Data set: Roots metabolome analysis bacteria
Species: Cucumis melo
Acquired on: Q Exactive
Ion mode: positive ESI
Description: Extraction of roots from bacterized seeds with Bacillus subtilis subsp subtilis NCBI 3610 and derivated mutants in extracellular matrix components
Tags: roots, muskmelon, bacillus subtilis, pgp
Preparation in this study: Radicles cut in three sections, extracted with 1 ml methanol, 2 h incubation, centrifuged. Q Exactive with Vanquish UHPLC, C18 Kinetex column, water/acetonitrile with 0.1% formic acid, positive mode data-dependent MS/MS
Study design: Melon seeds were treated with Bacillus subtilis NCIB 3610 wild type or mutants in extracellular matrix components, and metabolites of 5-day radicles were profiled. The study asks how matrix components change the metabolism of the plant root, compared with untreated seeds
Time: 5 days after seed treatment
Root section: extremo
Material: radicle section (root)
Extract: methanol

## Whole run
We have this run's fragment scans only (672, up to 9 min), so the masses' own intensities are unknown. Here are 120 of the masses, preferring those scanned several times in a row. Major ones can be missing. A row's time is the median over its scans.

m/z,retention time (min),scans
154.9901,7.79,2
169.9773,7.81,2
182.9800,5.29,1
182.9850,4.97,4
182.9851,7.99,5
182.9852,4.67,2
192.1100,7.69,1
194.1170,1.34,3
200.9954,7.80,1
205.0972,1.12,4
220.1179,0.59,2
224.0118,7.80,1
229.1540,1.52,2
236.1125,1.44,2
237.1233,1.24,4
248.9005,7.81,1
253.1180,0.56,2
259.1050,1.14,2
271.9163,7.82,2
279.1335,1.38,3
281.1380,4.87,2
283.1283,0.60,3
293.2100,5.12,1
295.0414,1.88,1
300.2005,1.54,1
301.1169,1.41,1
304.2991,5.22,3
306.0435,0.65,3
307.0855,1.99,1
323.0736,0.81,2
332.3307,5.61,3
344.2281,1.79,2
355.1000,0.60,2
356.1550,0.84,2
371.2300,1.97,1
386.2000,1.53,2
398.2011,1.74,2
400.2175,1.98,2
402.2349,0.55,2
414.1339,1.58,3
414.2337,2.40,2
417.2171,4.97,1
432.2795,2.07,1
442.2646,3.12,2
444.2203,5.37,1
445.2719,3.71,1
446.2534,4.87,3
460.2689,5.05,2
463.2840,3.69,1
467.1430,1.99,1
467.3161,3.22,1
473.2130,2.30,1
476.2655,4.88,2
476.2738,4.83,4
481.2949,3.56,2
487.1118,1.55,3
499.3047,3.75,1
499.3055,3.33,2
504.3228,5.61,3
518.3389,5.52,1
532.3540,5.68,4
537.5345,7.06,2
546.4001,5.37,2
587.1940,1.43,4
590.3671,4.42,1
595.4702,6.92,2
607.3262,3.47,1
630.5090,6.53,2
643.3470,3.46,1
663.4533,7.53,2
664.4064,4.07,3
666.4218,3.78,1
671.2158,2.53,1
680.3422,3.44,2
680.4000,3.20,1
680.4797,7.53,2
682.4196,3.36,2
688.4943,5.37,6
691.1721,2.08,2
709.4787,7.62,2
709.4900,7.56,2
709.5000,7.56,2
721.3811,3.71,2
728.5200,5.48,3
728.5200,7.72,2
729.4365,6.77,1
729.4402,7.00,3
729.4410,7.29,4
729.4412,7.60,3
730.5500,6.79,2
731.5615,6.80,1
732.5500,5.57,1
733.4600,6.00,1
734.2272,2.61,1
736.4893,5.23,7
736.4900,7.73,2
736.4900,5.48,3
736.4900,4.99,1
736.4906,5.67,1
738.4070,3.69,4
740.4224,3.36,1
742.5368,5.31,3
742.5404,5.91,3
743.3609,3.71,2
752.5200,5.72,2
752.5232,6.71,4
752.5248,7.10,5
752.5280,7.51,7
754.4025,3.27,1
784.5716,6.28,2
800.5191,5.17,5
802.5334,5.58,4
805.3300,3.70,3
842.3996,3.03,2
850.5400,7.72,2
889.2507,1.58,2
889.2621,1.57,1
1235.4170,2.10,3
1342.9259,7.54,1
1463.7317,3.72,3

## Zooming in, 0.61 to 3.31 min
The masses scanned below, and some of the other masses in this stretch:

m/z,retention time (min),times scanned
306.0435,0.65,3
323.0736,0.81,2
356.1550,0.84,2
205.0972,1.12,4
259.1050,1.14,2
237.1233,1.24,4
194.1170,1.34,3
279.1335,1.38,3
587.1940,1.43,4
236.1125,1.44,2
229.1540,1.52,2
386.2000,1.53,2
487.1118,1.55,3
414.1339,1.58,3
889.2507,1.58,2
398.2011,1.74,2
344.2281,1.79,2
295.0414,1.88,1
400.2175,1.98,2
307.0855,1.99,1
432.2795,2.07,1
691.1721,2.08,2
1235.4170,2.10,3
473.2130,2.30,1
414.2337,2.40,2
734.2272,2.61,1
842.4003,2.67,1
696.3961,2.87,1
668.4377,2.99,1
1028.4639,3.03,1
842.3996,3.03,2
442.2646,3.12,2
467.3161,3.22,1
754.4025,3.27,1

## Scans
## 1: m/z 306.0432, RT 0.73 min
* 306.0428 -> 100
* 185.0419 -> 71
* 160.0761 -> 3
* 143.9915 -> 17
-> [M+Na]+ of C9H17NO5S2, probably CN(C)C(=S)SC1OC(CO)C(O)C(O)C1O.
Peak formulas, by exact mass:
143.9915: C3H7NNaS2+ (C6H10O5 lost)
306.0428: C9H17NNaO5S2+ (precursor)
Chance of each structure for C9H17NO5S2 [M+Na]+:
CN(C)C(=S)SC1OC(CO)C(O)C(O)C1O (0.75)
other (0.25)

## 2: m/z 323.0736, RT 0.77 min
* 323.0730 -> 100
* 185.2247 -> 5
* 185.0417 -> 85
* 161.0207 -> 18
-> Best ion formula, uncertain: C13H16NaO8+.
Peak formulas, by exact mass:
161.0207: C7H6NaO3+ (C6H10O5 lost)
185.0417: C6H10NaO5+ (C7H6O3 lost)
323.0730: C13H16NaO8+ (precursor)
Chance of each structure for C13H16O8 [M+Na]+:
Benzoic acid + 1O, O-Hex, O=C(O)c1ccccc1OC1OC(CO)C(O)C(O)C1O (0.06)
1-(4-Hydroxybenzoyl)glucose, O=C(OC1OC(CO)C(O)C(O)C1O)c1ccc(O)cc1 (0.05)
O=C(O)c1cccc(OC2OC(CO)C(O)C(O)C2O)c1 (0.04)
other (0.85)

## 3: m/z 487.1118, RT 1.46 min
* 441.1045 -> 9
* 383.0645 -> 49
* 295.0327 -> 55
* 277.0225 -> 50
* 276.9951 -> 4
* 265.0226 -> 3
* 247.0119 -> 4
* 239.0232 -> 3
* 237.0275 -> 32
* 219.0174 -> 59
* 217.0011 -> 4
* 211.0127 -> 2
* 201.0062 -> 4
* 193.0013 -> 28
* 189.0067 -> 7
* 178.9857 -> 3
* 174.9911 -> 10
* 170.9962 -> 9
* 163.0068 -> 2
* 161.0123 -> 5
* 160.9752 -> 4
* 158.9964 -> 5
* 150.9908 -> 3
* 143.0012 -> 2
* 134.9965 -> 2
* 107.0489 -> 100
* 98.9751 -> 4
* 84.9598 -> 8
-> Ranked ion formulas (unconfirmed): C18H23N4O10S+ 0.22; C20H24ClN2O10+ 0.10. By mass alone: 107.0489 C7H7O+.

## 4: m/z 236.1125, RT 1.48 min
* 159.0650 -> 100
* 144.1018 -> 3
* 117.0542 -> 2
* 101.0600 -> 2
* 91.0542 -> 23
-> [M+NH4]+ of C9H14O6, probably triacetin, CC(=O)OCC(COC(C)=O)OC(C)=O.
Peak formulas, by exact mass:
91.0542: C7H7+
159.0650: C7H11O4+ (C2H7NO2 lost)
Chance of each structure for C9H14O6 [M+NH4]+:
triacetin, CC(=O)OCC(COC(C)=O)OC(C)=O (0.88)
1,1-diacetyloxypropan-2-yl acetate, CC(=O)OC(C)C(OC(C)=O)OC(C)=O (0.04)
other (0.08)

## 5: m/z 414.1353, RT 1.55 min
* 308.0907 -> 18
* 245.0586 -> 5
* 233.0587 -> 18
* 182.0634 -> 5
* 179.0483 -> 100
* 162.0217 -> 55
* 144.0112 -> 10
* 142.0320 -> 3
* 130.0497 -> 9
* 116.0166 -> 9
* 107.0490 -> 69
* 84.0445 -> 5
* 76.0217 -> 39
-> Tentatively S-(4-Hydroxybenzyl)glutathione, NC(CCC(=O)NC(CSCc1ccc(O)cc1)C(=O)NCC(=O)O)C(=O)O or a related isomer (C17H23N3O7S, [M+H]+). Class: Carboxylic acids and derivatives.
Peak formulas, by exact mass:
76.0217: C2H6NS+
84.0445: C4H6NO+
107.0490: C7H7O+
116.0166: C4H6NOS+
130.0497: C5H8NO3+
144.0112: C5H6NO2S+
162.0217: C5H8NO3S+
182.0634: C9H12NOS+
245.0586: C9H13N2O4S+ (C8H11NO3 lost)
308.0907: C10H18N3O6S+ (C7H6O lost)
Chance of each structure for C17H23N3O7S [M+H]+:
S-(4-Hydroxybenzyl)glutathione, NC(CCC(=O)NC(CSCc1ccc(O)cc1)C(=O)NCC(=O)O)C(=O)O (0.17)
NC(CCC(=O)NC(CSCc1ccccc1O)C(=O)NCC(=O)O)C(=O)O (0.03)
other (0.80)

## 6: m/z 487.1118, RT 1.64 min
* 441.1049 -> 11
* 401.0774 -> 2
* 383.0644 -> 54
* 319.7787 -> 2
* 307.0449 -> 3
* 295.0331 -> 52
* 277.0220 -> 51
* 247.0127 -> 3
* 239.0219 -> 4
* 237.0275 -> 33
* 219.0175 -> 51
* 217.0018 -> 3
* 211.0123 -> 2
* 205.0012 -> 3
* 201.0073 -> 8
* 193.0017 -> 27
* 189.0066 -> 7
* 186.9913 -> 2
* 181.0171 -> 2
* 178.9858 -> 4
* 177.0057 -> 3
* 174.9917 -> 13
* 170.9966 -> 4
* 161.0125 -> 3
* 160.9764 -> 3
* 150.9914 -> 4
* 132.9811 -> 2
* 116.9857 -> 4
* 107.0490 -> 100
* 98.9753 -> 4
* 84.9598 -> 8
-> Ranked ion formulas (unconfirmed): C18H23N4O10S+ 0.15. Mass differences fit CH2O2 to 441.1049. By mass alone: 107.0490 C7H7O+.

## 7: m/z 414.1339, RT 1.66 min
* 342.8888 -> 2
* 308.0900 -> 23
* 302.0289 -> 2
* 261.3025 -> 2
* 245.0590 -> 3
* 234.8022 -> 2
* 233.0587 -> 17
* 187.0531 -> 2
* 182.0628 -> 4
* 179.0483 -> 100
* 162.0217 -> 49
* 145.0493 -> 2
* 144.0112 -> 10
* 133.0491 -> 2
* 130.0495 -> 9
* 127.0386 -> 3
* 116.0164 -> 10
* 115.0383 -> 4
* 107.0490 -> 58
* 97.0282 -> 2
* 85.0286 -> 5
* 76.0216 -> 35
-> Tentatively S-(4-Hydroxybenzyl)glutathione, NC(CCC(=O)NC(CSCc1ccc(O)cc1)C(=O)NCC(=O)O)C(=O)O or a related isomer (C17H23N3O7S, [M+H]+). Class: Carboxylic acids and derivatives.
Peak formulas, by exact mass:
76.0216: C2H6NS+
85.0286: C4H5O2+
107.0490: C7H7O+
116.0164: C4H6NOS+
130.0495: C5H8NO3+
144.0112: C5H6NO2S+
162.0217: C5H8NO3S+
182.0628: C9H12NOS+
308.0900: C10H18N3O6S+ (C7H6O lost)
Chance of each structure for C17H23N3O7S [M+H]+:
S-(4-Hydroxybenzyl)glutathione, NC(CCC(=O)NC(CSCc1ccc(O)cc1)C(=O)NCC(=O)O)C(=O)O (0.17)
NC(CCC(=O)NC(CSCc1ccccc1O)C(=O)NCC(=O)O)C(=O)O (0.03)
other (0.80)

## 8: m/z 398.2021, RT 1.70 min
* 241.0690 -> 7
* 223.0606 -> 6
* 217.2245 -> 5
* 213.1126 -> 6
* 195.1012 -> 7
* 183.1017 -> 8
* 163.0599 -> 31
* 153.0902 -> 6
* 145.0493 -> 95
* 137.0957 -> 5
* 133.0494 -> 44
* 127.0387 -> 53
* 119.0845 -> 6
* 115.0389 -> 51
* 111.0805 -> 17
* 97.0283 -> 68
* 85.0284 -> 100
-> Tentatively C=C(C)CCOC1OC(COC2OCC(O)C(O)C2O)C(O)C(O)C1O or a related isomer (C16H28O10, [M+NH4]+). Class: Fatty Acyls.
Peak formulas, by exact mass:
85.0284: C4H5O2+
97.0283: C5H5O2+
111.0805: C7H11O+
115.0389: C5H7O3+
119.0845: C9H11+
127.0387: C6H7O3+
133.0494: C5H9O4+
137.0957: C9H13O+
145.0493: C6H9O4+
153.0902: C9H13O2+
163.0599: C6H11O5+
183.1017: C10H15O3+
195.1012: C11H15O3+
213.1126: C11H17O4+
Chance of each structure for C16H28O10 [M+NH4]+:
C=C(C)CCOC1OC(COC2OCC(O)C(O)C2O)C(O)C(O)C1O (0.08)
C=C(C)CCOC1OC(COC2OC(CO)C(O)C2O)C(O)C(O)C1O (0.05)
CCC=CCOC1OC(COC2OCC(O)C(O)C2O)C(O)C(O)C1O (0.05)
other (0.82)

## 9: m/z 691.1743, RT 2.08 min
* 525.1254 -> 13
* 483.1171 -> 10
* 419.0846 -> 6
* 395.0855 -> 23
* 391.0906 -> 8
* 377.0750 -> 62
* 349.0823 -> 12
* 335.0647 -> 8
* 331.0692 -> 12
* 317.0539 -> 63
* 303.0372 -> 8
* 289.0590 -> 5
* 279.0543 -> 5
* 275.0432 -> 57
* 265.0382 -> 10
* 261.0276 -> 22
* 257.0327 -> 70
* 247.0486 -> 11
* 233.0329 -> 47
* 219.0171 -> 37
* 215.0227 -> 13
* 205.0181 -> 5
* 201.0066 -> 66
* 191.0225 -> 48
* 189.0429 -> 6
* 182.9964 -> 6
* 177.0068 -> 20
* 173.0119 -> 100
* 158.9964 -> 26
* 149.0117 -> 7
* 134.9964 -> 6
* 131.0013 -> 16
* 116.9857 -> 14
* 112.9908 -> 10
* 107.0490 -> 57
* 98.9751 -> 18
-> Ranked ion formulas (unconfirmed): C25H41O18P2+ 0.14. By mass alone: 107.0490 C7H7O+.

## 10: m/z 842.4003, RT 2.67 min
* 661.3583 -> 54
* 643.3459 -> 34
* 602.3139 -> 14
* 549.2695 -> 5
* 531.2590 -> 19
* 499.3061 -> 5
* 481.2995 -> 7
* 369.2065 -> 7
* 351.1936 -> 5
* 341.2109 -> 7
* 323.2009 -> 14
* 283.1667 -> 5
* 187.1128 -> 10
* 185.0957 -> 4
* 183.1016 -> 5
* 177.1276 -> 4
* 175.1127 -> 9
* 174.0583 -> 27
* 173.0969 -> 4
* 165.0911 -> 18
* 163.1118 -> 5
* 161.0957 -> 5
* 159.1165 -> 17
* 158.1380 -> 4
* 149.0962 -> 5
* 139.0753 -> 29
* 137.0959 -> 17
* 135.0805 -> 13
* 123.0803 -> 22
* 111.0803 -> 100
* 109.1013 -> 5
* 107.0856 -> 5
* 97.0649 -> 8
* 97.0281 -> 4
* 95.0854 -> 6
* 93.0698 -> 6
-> By mass alone: 159.1165 C12H15+, 137.0959 C9H13O+, 135.0805 C9H11O+, 123.0803 C8H11O+, 111.0803 C7H11O+, 97.0649 C6H9O+, 95.0854 C7H11+, 93.0698 C7H9+.

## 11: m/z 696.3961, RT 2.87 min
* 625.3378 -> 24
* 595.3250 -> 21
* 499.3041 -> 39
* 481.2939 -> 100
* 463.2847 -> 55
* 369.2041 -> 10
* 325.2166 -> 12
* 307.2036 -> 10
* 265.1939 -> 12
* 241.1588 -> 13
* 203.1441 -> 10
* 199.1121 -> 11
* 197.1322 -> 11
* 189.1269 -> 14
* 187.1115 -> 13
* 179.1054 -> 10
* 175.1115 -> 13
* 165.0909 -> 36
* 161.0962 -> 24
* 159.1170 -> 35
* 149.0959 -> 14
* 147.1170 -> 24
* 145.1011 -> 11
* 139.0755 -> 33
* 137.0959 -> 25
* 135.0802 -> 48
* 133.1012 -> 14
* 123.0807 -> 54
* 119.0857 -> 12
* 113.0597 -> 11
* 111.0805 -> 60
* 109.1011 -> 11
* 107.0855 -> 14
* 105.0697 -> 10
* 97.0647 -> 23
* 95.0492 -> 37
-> C36H58NO12+; most likely C36H54O12 as [M+NH4]+. No structure assigned. Class: Steroids and steroid derivatives.
Peak formulas, by exact mass:
95.0492: C6H7O+
97.0647: C6H9O+
105.0697: C8H9+
107.0855: C8H11+
109.1011: C8H13+
111.0805: C7H11O+
113.0597: C6H9O2+
119.0857: C9H11+
123.0807: C8H11O+
133.1012: C10H13+
135.0802: C9H11O+
137.0959: C9H13O+
139.0755: C8H11O2+
145.1011: C11H13+
147.1170: C11H15+
149.0959: C10H13O+
159.1170: C12H15+
161.0962: C11H13O+
165.0909: C10H13O2+
175.1115: C12H15O+
187.1115: C13H15O+
189.1269: C13H17O+
197.1322: C15H17+
199.1121: C14H15O+
241.1588: C17H21O+
265.1939: C20H25+
325.2166: C22H29O2+
369.2041: C23H29O4+
499.3041: C30H43O6+ (C6H15NO6 lost)
595.3250: C35H47O8+
625.3378: C36H49O9+
Chance of each structure for C36H54O12 [M+NH4]+:
arvenin III, CC(C)(O)C=CC(=O)C(C)(O)C1C(O)CC2(C)C3CC=C4C(CC(OC5OC(CO)C(O)C(O)C5O)C(=O)C4(C)C)C3(C)C(=O)CC12C (0.12)
other (0.88)

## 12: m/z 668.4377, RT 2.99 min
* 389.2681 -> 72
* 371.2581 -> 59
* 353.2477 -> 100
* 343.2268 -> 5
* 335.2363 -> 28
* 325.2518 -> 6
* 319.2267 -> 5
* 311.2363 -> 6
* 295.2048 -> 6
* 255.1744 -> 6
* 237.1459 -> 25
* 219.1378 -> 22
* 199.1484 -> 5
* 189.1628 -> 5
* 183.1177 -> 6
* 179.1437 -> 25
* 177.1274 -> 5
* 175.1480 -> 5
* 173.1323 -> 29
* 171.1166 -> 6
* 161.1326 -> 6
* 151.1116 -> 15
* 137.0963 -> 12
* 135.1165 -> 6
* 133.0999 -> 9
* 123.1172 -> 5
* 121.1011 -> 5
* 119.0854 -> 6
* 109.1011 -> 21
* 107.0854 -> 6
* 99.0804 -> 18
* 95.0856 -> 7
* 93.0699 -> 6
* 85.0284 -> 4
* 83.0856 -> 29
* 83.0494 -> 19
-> C36H62NO10+; most likely C36H58O10 as [M+NH4]+. No structure assigned. Class: Steroids and steroid derivatives.
Peak formulas, by exact mass:
83.0494: C5H7O+
83.0856: C6H11+
85.0284: C4H5O2+
93.0699: C7H9+
95.0856: C7H11+
99.0804: C6H11O+
107.0854: C8H11+
109.1011: C8H13+
119.0854: C9H11+
121.1011: C9H13+
123.1172: C9H15+
135.1165: C10H15+
137.0963: C9H13O+
151.1116: C10H15O+
161.1326: C12H17+
171.1166: C13H15+
173.1323: C13H17+
175.1480: C13H19+
177.1274: C12H17O+
179.1437: C12H19O+
189.1628: C14H21+
199.1484: C15H19+
219.1378: C14H19O2+
255.1744: C18H23O+
295.2048: C21H27O+
311.2363: C22H31O+
319.2267: C20H31O3+
325.2518: C23H33O+
335.2363: C24H31O+
343.2268: C22H31O3+
353.2477: C24H33O2+
371.2581: C24H35O3+
389.2681: C24H37O4+

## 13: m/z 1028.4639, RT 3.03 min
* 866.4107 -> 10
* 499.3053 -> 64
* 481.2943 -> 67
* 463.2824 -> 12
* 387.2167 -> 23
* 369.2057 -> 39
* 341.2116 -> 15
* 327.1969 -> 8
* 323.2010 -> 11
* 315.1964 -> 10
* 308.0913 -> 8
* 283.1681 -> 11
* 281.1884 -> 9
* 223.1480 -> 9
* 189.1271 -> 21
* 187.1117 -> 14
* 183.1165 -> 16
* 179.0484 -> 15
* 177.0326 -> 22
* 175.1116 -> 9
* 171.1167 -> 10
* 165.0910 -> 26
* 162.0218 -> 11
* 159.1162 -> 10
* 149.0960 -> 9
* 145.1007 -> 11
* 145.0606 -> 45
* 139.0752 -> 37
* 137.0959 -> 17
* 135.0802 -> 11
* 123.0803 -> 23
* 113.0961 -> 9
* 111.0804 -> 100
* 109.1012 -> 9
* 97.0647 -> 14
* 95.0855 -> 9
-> C48H74N3O19S+; most likely C48H73N3O19S as [M+H]+. No structure assigned. Class: Steroids and steroid derivatives.
Peak formulas, by exact mass:
95.0855: C7H11+
97.0647: C6H9O+
109.1012: C8H13+
111.0804: C7H11O+
113.0961: C7H13O+
123.0803: C8H11O+
135.0802: C9H11O+
137.0959: C9H13O+
139.0752: C8H11O2+
145.0606: C5H9N2O3+
145.1007: C11H13+
149.0960: C10H13O+
159.1162: C12H15+
162.0218: C5H8NO3S+
165.0910: C10H13O2+
171.1167: C13H15+
175.1116: C12H15O+
183.1165: C14H15+
187.1117: C13H15O+
189.1271: C13H17O+
315.1964: C20H27O3+

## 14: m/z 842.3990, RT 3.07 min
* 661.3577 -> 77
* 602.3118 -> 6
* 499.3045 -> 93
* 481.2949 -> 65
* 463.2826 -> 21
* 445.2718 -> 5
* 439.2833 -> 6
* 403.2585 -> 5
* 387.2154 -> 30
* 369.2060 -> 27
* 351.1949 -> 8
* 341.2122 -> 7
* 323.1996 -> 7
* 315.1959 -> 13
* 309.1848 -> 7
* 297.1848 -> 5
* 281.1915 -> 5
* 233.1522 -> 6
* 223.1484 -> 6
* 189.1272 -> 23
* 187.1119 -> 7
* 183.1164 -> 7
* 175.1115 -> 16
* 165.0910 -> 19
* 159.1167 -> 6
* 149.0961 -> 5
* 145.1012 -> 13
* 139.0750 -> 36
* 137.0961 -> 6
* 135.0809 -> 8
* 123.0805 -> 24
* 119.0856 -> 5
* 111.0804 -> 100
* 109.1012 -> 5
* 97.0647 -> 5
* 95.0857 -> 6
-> Best ion formula, uncertain: C41H64NO15S+.
Peak formulas, by exact mass:
95.0857: C7H11+
97.0647: C6H9O+
109.1012: C8H13+
111.0804: C7H11O+
119.0856: C9H11+
123.0805: C8H11O+
135.0809: C9H11O+
137.0961: C9H13O+
139.0750: C8H11O2+
145.1012: C11H13+
149.0961: C10H13O+
159.1167: C12H15+
165.0910: C10H13O2+
175.1115: C12H15O+
183.1164: C14H15+
187.1119: C13H15O+
189.1272: C13H17O+
223.1484: C17H19+
233.1522: C15H21O2+
297.1848: C20H25O2+
309.1848: C21H25O2+
315.1959: C20H27O3+
323.1996: C22H27O2+
341.2122: C22H29O3+
351.1949: C23H27O3+
369.2060: C23H29O4+
439.2833: C28H39O4+
445.2718: C30H37O3+
463.2826: C30H39O4+
481.2949: C30H41O5+
499.3045: C30H43O6+
602.3118: C33H48NO7S+

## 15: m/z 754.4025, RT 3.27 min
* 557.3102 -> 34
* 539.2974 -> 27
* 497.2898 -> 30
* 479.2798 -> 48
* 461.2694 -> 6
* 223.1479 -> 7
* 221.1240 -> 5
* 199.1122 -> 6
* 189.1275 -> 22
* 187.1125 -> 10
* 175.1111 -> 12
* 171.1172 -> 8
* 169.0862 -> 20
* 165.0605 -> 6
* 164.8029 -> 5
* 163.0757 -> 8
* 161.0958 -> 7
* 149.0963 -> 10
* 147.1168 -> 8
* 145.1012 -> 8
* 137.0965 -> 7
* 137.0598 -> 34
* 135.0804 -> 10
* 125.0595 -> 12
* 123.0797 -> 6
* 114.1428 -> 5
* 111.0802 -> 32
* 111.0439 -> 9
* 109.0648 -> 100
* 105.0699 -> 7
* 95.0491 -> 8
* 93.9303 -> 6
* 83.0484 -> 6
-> C38H60NO14+; most likely C38H56O14 as [M+NH4]+. No structure assigned.
Peak formulas, by exact mass:
83.0484: C5H7O+
95.0491: C6H7O+
105.0699: C8H9+
109.0648: C7H9O+
111.0439: C6H7O2+
111.0802: C7H11O+
123.0797: C8H11O+
125.0595: C7H9O2+
135.0804: C9H11O+
137.0598: C8H9O2+
137.0965: C9H13O+
145.1012: C11H13+
147.1168: C11H15+
149.0963: C10H13O+
161.0958: C11H13O+
163.0757: C10H11O2+
169.0862: C9H13O3+
171.1172: C13H15+
175.1111: C12H15O+
187.1125: C13H15O+
189.1275: C13H17O+
199.1122: C14H15O+
223.1479: C17H19+
497.2898: C30H41O6+
557.3102: C32H45O8+ (C6H15NO6 lost)

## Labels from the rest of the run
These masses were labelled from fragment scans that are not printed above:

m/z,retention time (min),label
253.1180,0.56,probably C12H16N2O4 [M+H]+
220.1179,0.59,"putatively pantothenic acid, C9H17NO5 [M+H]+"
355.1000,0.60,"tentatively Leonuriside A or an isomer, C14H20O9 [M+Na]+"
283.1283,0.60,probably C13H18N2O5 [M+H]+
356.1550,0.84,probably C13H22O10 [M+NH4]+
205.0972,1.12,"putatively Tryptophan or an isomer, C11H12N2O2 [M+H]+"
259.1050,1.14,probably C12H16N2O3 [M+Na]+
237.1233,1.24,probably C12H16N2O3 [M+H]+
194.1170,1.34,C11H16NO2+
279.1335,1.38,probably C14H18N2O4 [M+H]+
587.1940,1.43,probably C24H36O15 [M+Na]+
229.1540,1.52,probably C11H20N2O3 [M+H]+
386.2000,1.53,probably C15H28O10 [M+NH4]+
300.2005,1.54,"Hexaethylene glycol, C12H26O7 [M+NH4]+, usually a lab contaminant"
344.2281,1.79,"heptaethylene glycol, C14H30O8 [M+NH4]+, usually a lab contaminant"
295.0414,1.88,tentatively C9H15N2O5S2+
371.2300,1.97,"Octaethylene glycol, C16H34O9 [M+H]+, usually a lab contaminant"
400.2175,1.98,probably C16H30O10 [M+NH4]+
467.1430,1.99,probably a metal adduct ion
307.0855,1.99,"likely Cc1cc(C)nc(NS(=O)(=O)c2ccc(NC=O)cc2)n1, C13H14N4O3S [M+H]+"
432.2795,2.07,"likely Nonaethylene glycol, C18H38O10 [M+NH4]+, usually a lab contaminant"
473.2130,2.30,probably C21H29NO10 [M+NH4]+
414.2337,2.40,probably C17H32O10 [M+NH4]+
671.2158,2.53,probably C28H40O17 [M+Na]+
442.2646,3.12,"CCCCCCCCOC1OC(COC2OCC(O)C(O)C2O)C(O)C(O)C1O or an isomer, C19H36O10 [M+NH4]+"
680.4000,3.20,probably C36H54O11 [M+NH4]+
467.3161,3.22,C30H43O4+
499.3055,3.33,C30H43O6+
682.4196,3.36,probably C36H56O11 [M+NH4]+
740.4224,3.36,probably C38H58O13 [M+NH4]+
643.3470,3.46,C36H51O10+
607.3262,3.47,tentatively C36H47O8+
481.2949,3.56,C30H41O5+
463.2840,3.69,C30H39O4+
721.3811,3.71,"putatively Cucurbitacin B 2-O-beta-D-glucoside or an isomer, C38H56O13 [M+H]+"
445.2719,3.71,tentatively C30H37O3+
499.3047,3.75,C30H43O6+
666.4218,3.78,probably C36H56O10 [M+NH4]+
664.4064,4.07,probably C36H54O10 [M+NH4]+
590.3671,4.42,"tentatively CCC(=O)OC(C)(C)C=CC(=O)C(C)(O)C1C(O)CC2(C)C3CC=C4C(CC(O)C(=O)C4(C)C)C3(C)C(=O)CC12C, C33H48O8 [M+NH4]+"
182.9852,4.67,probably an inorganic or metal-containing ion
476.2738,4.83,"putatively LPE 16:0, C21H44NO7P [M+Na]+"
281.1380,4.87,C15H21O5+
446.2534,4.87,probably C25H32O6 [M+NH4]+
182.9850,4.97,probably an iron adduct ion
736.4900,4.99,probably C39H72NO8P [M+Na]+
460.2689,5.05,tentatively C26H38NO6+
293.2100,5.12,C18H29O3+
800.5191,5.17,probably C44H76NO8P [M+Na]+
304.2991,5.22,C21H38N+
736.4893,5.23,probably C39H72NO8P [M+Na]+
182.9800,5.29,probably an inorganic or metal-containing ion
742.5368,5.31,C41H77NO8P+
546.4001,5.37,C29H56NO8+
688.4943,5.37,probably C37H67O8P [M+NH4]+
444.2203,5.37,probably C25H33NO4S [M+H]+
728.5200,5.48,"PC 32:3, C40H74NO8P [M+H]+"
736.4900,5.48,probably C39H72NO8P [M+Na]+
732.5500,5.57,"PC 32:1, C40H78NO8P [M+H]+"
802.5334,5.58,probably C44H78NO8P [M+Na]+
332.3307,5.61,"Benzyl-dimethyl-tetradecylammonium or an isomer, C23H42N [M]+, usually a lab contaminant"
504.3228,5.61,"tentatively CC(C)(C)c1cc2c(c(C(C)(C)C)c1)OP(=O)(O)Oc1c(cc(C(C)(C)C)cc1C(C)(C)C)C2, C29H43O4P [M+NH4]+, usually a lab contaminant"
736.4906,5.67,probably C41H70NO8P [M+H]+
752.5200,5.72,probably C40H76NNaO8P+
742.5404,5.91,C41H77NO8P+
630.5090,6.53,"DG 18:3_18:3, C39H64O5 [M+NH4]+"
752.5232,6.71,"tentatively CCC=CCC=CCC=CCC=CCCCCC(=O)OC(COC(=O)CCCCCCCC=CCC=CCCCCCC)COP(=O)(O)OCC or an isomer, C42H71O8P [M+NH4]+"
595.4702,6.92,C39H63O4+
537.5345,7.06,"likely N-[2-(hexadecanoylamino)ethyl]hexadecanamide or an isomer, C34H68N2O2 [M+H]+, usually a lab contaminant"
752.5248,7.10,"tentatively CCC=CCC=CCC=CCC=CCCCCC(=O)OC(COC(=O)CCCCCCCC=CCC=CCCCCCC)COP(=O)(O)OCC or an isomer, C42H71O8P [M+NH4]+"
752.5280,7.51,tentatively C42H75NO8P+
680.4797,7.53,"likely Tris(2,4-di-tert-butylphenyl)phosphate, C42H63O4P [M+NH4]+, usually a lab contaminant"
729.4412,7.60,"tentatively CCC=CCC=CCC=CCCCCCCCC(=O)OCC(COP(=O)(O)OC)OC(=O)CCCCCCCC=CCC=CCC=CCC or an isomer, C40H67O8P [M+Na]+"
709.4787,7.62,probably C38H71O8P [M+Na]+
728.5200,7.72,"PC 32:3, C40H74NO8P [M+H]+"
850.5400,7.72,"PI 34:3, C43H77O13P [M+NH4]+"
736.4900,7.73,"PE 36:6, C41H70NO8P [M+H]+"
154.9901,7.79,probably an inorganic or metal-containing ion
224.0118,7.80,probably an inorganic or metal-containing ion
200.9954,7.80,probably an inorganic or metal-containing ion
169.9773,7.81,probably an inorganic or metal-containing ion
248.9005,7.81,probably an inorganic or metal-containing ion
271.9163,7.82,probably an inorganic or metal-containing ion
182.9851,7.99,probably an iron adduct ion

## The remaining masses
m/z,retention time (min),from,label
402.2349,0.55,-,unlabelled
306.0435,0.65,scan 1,"likely CN(C)C(=S)SC1OC(CO)C(O)C(O)C1O, C9H17NO5S2 [M+Na]+"
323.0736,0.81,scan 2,tentatively C13H16NaO8+
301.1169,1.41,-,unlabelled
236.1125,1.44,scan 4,"likely triacetin, C9H14O6 [M+NH4]+"
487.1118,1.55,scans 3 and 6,unlabelled
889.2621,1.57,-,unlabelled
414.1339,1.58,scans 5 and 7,"tentatively S-(4-Hydroxybenzyl)glutathione or an isomer, C17H23N3O7S [M+H]+"
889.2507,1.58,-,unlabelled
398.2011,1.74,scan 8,"tentatively C=C(C)CCOC1OC(COC2OCC(O)C(O)C2O)C(O)C(O)C1O or an isomer, C16H28O10 [M+NH4]+"
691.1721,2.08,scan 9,unlabelled
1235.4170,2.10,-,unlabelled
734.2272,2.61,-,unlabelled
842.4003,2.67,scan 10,unlabelled
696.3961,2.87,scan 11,probably C36H54O12 [M+NH4]+
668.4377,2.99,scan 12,probably C36H58O10 [M+NH4]+
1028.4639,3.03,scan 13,probably C48H73N3O19S [M+H]+
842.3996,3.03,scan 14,tentatively C41H64NO15S+
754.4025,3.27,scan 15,probably C38H56O14 [M+NH4]+
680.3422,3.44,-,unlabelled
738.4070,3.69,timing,probably [M+NH4]+ of the molecule that gives 721.3811 (putatively Cucurbitacin B 2-O-beta-D-glucoside or an isomer)
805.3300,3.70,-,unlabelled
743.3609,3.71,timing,probably [M+Na]+ of the molecule that gives 721.3811 (putatively Cucurbitacin B 2-O-beta-D-glucoside or an isomer)
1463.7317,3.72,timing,probably [2M+Na]+ of the molecule that gives 721.3811 (putatively Cucurbitacin B 2-O-beta-D-glucoside or an isomer)
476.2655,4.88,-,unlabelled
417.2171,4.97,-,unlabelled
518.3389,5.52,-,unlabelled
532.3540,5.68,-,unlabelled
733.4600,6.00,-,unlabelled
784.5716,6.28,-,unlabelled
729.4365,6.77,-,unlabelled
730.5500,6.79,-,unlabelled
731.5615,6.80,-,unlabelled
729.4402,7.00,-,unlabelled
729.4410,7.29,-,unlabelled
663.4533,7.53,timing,"probably [M+H]+ of the molecule that gives 680.4797 (likely Tris(2,4-di-tert-butylphenyl)phosphate), usually a lab contaminant"
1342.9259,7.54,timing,"probably [2M+NH4]+ of the molecule that gives 680.4797 (likely Tris(2,4-di-tert-butylphenyl)phosphate), usually a lab contaminant"
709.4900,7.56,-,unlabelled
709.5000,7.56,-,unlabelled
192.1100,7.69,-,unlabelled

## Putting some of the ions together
- At 3.71 min, 4 masses probably come from one molecule, putatively Cucurbitacin B 2-O-beta-D-glucoside or an isomer (C38H56O13): 721.3811 [M+H]+, 743.3609 [M+Na]+, 738.4070 [M+NH4]+ and 1463.7317 [2M+Na]+.
- At 7.53 min, 3 masses probably come from one molecule, likely Tris(2,4-di-tert-butylphenyl)phosphate (C42H63O4P), usually a lab contaminant: 680.4797 [M+NH4]+, 663.4533 [M+H]+ and 1342.9259 [2M+NH4]+.